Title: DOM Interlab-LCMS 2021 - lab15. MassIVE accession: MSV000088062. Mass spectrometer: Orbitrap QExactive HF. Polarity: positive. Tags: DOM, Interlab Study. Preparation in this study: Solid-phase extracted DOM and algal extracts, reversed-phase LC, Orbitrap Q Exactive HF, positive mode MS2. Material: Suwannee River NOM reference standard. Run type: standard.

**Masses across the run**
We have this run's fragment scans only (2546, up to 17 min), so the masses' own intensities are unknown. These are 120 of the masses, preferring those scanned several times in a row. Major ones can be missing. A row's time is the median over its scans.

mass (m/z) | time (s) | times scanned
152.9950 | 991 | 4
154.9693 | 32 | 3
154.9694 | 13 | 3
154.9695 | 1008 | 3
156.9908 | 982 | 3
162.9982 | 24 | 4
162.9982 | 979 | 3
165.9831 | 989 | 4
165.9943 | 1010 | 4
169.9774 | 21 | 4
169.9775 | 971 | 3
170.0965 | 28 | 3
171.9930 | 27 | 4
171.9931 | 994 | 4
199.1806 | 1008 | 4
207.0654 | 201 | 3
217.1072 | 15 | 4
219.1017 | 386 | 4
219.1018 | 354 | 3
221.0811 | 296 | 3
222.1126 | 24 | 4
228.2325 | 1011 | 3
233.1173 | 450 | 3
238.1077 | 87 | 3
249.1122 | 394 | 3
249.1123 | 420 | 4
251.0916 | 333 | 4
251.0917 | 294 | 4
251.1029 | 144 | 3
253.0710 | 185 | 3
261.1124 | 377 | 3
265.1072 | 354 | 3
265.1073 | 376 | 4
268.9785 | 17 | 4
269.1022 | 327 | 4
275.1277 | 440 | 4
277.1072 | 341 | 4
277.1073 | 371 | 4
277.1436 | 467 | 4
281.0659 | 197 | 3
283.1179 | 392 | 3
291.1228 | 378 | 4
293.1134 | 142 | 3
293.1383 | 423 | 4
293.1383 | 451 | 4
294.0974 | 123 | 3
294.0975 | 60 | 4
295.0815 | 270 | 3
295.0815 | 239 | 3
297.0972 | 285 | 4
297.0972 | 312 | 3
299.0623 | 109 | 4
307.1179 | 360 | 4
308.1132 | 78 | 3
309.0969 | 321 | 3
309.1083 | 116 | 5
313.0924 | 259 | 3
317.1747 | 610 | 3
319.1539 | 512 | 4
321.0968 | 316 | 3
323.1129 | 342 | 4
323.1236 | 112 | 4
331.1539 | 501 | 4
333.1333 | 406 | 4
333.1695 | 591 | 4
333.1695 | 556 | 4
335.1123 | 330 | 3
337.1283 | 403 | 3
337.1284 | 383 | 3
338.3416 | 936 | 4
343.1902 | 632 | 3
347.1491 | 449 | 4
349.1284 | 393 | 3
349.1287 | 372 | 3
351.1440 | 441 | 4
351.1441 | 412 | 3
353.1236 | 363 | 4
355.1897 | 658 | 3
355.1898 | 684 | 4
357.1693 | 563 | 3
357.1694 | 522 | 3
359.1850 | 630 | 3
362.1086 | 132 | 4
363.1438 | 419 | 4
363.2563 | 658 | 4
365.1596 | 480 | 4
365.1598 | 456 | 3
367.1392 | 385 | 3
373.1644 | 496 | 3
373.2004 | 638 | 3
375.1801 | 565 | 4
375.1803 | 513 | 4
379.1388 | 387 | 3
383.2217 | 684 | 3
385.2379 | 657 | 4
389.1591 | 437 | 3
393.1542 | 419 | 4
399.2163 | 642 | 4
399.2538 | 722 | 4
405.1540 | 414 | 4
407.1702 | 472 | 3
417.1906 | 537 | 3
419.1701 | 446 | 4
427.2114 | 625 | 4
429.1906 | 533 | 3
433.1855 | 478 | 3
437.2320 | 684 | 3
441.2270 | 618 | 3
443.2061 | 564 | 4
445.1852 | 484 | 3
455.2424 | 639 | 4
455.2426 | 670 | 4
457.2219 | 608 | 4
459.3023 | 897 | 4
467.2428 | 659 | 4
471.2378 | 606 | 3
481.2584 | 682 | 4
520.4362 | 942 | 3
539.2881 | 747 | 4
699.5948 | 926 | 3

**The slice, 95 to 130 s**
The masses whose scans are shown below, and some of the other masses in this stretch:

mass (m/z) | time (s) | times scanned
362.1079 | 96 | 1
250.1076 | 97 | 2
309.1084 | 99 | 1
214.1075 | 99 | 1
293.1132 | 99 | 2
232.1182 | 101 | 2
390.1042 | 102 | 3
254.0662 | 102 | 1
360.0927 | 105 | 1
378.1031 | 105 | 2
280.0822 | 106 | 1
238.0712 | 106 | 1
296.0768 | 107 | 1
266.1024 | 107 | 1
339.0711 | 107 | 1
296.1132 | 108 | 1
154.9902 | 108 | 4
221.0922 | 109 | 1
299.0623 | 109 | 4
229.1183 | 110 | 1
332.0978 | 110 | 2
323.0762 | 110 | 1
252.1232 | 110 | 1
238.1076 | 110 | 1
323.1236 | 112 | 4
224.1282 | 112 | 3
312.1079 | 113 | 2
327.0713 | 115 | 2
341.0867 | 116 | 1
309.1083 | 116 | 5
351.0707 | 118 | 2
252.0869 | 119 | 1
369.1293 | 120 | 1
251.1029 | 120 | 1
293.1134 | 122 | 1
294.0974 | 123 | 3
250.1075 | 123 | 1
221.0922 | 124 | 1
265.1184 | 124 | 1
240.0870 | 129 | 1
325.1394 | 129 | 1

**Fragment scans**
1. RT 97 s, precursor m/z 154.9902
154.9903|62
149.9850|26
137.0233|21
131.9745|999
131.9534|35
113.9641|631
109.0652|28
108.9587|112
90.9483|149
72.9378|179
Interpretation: Reads as inorganic or metal-containing ion.

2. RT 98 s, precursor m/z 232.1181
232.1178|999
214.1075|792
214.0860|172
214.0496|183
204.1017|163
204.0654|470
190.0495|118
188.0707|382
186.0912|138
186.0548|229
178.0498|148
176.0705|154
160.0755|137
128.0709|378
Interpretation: Fragment formulas: 214.1075 C10H16NO4+, 160.0755 C10H10NO+, 128.0709 C6H10NO2+. Tentative composition C10H18NO5+.

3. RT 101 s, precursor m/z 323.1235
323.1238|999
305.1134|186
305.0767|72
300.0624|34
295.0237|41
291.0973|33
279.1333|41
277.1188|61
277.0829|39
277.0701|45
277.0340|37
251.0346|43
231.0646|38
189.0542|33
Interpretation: Composition C15H19N2O6+; not identified further. This scan alone may not settle the call.

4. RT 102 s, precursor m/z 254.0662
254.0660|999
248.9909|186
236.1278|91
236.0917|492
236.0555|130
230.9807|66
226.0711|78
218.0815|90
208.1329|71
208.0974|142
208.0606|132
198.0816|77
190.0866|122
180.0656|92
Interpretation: Fragment formulas: 236.0555 C11H10NO5+, 226.0711 C10H12NO5+, 208.0606 C10H10NO4+, 180.0656 C9H10NO3+. Tentative composition C11H12NO6+.

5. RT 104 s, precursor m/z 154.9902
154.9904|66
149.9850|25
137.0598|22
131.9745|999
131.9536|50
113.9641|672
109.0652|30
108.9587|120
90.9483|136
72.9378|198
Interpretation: Reads as inorganic or metal-containing ion.

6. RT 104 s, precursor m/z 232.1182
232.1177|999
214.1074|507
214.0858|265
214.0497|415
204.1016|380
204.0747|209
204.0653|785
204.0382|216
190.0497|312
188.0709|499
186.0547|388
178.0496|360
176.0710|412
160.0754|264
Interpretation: Peaks explained: 214.1074 C10H16NO4+, 160.0754 C10H10NO+. Tentative composition C10H18NO5+.

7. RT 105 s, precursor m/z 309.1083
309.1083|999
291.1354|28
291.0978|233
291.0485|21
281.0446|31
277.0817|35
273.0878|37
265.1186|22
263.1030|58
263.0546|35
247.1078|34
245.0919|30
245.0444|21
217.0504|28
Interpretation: Likely formula C14H16N2O6 ([M+H]+, ion C14H17N2O6+).
Candidates for C14H16N2O6 [M+H]+, with the chance of each:
- Indicaxanthin, O=C([O-])C1=CC(=CC=[N+]2CCCC2C(=O)O)CC(C(=O)O)N1: 0.20
- other: 0.80

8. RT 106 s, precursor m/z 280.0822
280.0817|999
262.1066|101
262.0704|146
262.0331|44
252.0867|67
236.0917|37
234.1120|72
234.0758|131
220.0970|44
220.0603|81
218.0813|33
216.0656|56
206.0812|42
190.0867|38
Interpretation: Likely formula C13H13NO6 ([M+H]+, ion C13H14NO6+).

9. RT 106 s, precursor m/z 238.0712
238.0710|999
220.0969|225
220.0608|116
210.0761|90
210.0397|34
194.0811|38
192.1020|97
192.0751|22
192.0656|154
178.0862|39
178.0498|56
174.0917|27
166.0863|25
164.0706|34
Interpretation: Composition C11H12NO5+; not identified further.

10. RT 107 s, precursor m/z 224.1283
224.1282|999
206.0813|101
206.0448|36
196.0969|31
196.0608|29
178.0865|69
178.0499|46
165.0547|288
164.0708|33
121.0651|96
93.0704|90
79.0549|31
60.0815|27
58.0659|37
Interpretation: Composition C12H18NO3+; not identified further.

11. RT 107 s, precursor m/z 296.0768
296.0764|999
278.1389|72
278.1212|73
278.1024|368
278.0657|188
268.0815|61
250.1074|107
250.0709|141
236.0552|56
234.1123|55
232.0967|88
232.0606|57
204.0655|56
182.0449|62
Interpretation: Tentative composition C13H14NO7+.

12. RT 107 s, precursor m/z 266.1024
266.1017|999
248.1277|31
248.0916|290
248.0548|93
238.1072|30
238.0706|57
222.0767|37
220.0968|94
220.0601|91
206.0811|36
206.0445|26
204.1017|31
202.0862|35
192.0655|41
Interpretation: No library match. No formula scored well. Losses from the precursor: CH2O2 to 220.0968, C2H4O2 to 206.0811, CH2O2 + H2O to 202.0862.

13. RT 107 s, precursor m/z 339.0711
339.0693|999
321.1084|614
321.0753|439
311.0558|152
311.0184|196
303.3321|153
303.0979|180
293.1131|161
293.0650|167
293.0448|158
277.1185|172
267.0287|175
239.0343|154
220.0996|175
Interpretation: Tentative composition C15H15O9+.

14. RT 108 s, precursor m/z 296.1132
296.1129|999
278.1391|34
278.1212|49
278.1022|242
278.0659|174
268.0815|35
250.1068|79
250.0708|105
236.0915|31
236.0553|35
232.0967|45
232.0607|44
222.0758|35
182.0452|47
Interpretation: Peaks explained: 232.0607 C12H10NO4+, 182.0452 C8H8NO4+. Composition C14H18NO6+; not identified further.

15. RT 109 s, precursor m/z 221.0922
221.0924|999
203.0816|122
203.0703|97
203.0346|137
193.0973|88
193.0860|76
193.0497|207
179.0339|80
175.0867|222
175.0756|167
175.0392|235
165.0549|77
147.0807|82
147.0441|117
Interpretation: Likely formula C11H12N2O3 ([M+H]+, ion C11H13N2O3+).

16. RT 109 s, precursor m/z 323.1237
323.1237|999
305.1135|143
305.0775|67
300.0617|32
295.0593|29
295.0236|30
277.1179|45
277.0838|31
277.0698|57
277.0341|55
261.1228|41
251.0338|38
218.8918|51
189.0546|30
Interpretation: Fragment formulas: 305.1135 C15H17N2O5+, 277.0838 C13H13N2O5+, 189.0546 C11H9O3+. Tentative composition C15H19N2O6+.

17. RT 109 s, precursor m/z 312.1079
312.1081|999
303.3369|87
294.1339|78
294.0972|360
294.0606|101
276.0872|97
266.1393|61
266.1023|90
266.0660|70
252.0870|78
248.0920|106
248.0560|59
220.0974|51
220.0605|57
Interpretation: Fragments: 276.0872 C14H14NO5+, 248.0920 C13H14NO4+. Likely formula C14H17NO7 ([M+H]+, ion C14H18NO7+).

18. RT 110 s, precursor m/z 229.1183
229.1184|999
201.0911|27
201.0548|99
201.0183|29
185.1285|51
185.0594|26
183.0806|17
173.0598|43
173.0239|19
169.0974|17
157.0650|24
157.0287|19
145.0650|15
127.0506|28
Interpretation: Tentative composition C10H17N2O4+. This spectrum alone may not be enough to confirm it.

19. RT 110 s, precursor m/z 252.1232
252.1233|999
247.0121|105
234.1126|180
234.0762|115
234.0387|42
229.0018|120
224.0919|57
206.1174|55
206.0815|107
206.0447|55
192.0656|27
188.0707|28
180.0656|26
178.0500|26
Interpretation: Likely formula C13H17NO4 ([M+H]+, ion C13H18NO4+).

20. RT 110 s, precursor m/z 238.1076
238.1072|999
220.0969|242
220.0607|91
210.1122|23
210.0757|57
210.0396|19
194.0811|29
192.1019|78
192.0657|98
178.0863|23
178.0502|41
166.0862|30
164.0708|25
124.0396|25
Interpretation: Composition C12H16NO4+; not identified further.

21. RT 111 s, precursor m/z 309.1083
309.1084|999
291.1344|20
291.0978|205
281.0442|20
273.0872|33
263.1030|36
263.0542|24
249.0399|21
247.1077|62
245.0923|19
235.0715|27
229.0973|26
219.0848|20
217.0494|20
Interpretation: Likely formula C14H16N2O6 ([M+H]+, ion C14H17N2O6+).
Candidates for C14H16N2O6 [M+H]+, with the chance of each:
- Indicaxanthin, O=C([O-])C1=CC(=CC=[N+]2CCCC2C(=O)O)CC(C(=O)O)N1: 0.18
- COc1c2n(cc(C(=O)O)c1=O)CC1OCCC(C)N1C2=O: 0.06
- other: 0.76

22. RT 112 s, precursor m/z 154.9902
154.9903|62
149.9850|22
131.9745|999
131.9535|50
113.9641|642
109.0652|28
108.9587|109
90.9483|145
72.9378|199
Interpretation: Reads as inorganic or metal-containing ion.

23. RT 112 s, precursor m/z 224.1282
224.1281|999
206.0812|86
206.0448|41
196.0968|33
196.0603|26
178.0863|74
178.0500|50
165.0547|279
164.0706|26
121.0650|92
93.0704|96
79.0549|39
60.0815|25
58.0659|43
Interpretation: Composition C12H18NO3+; not identified further.

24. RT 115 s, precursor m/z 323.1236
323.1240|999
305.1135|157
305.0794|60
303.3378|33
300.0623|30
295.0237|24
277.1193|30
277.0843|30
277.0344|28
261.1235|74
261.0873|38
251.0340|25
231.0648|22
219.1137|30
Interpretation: Assigned ions: 305.1135 C15H17N2O5+, 261.1235 C14H17N2O3+, 261.0873 C13H13N2O4+. Likely formula C15H18N2O6 ([M+H]+, ion C15H19N2O6+).

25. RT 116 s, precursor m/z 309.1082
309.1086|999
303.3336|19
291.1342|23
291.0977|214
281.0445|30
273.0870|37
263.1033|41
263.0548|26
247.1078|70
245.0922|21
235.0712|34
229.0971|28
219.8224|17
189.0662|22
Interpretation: Tentative composition C14H17N2O6+.
Candidates for C14H16N2O6 [M+H]+, with the chance of each:
- Indicaxanthin, O=C([O-])C1=CC(=CC=[N+]2CCCC2C(=O)O)CC(C(=O)O)N1: 0.40
- CCN1CC2CC(O)c3c(C(=O)O)c(=O)c(OC)c(n32)C1=O: 0.03
- other: 0.57

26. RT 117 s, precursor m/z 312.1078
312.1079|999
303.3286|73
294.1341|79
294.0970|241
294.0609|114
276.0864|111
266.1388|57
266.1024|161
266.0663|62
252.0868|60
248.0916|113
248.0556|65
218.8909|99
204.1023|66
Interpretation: Tentative composition C14H18NO7+. Another ion of the same compound would help confirm this.

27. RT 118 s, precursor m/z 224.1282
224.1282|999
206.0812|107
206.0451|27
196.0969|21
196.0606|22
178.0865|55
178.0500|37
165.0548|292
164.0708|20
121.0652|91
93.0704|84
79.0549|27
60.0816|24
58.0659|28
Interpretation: Composition C12H18NO3+; not identified further.

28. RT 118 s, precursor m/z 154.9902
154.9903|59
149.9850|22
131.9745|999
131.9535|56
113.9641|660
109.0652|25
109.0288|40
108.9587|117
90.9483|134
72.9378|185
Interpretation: Reads as inorganic or metal-containing ion.

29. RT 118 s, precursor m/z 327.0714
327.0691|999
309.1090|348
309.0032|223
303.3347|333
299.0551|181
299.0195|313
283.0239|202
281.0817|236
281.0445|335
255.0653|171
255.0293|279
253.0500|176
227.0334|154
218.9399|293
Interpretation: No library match. No formula scored well.

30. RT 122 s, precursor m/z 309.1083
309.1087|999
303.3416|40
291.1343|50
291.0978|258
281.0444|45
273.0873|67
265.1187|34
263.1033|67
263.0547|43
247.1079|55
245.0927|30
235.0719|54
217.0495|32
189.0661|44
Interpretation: Peaks explained: 291.0978 C14H15N2O5+, 273.0873 C14H13N2O4+, 263.1033 C13H15N2O4+, 247.1079 C13H15N2O3+, 235.0719 C11H11N2O4+, 189.0661 C10H9N2O2+. Likely formula C14H16N2O6 ([M+H]+, ion C14H17N2O6+).

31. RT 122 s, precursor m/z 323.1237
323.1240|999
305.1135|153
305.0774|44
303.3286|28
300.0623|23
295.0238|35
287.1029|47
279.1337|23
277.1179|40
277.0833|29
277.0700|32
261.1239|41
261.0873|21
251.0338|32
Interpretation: Likely formula C15H18N2O6 ([M+H]+, ion C15H19N2O6+).

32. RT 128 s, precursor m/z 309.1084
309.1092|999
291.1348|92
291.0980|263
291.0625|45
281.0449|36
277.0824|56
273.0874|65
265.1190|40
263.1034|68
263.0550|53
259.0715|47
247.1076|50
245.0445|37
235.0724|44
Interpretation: Tentative composition C14H17N2O6+.

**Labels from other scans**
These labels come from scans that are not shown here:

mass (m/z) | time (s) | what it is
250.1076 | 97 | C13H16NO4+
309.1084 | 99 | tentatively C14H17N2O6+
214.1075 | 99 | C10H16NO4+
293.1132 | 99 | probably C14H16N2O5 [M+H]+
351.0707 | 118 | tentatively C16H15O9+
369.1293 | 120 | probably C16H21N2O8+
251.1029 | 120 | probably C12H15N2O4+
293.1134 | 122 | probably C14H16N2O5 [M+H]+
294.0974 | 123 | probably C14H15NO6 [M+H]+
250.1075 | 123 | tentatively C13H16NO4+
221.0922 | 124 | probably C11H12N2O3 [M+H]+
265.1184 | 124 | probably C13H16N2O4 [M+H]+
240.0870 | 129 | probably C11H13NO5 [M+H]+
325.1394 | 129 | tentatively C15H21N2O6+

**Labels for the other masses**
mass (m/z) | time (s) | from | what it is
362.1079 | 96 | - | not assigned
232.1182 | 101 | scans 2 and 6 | tentatively C10H18NO5+
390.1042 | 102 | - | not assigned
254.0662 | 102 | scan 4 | tentatively C11H12NO6+
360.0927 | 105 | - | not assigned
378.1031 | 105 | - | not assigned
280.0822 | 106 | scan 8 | probably C13H13NO6 [M+H]+
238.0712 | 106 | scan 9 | C11H12NO5+
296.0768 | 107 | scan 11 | tentatively C13H14NO7+
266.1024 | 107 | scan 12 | not assigned
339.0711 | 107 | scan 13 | tentatively C15H15O9+
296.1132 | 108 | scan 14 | probably C14H18NO6+
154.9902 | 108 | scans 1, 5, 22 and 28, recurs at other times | probably an inorganic or metal-containing ion (perhaps background, or a peak's tail)
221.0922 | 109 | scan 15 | probably C11H12N2O3 [M+H]+
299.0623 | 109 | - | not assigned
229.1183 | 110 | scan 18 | tentatively C10H17N2O4+
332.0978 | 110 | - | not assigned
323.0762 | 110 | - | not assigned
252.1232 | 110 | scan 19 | probably C13H17NO4 [M+H]+
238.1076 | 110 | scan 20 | C12H16NO4+
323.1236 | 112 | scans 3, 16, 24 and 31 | probably C15H18N2O6 [M+H]+
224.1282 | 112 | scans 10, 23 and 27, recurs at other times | C12H18NO3+ (perhaps background, or a peak's tail)
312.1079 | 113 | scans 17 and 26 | probably C14H17NO7 [M+H]+
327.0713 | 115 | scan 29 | not assigned
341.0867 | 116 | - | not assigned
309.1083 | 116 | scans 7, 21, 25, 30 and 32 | probably C14H16N2O6 [M+H]+
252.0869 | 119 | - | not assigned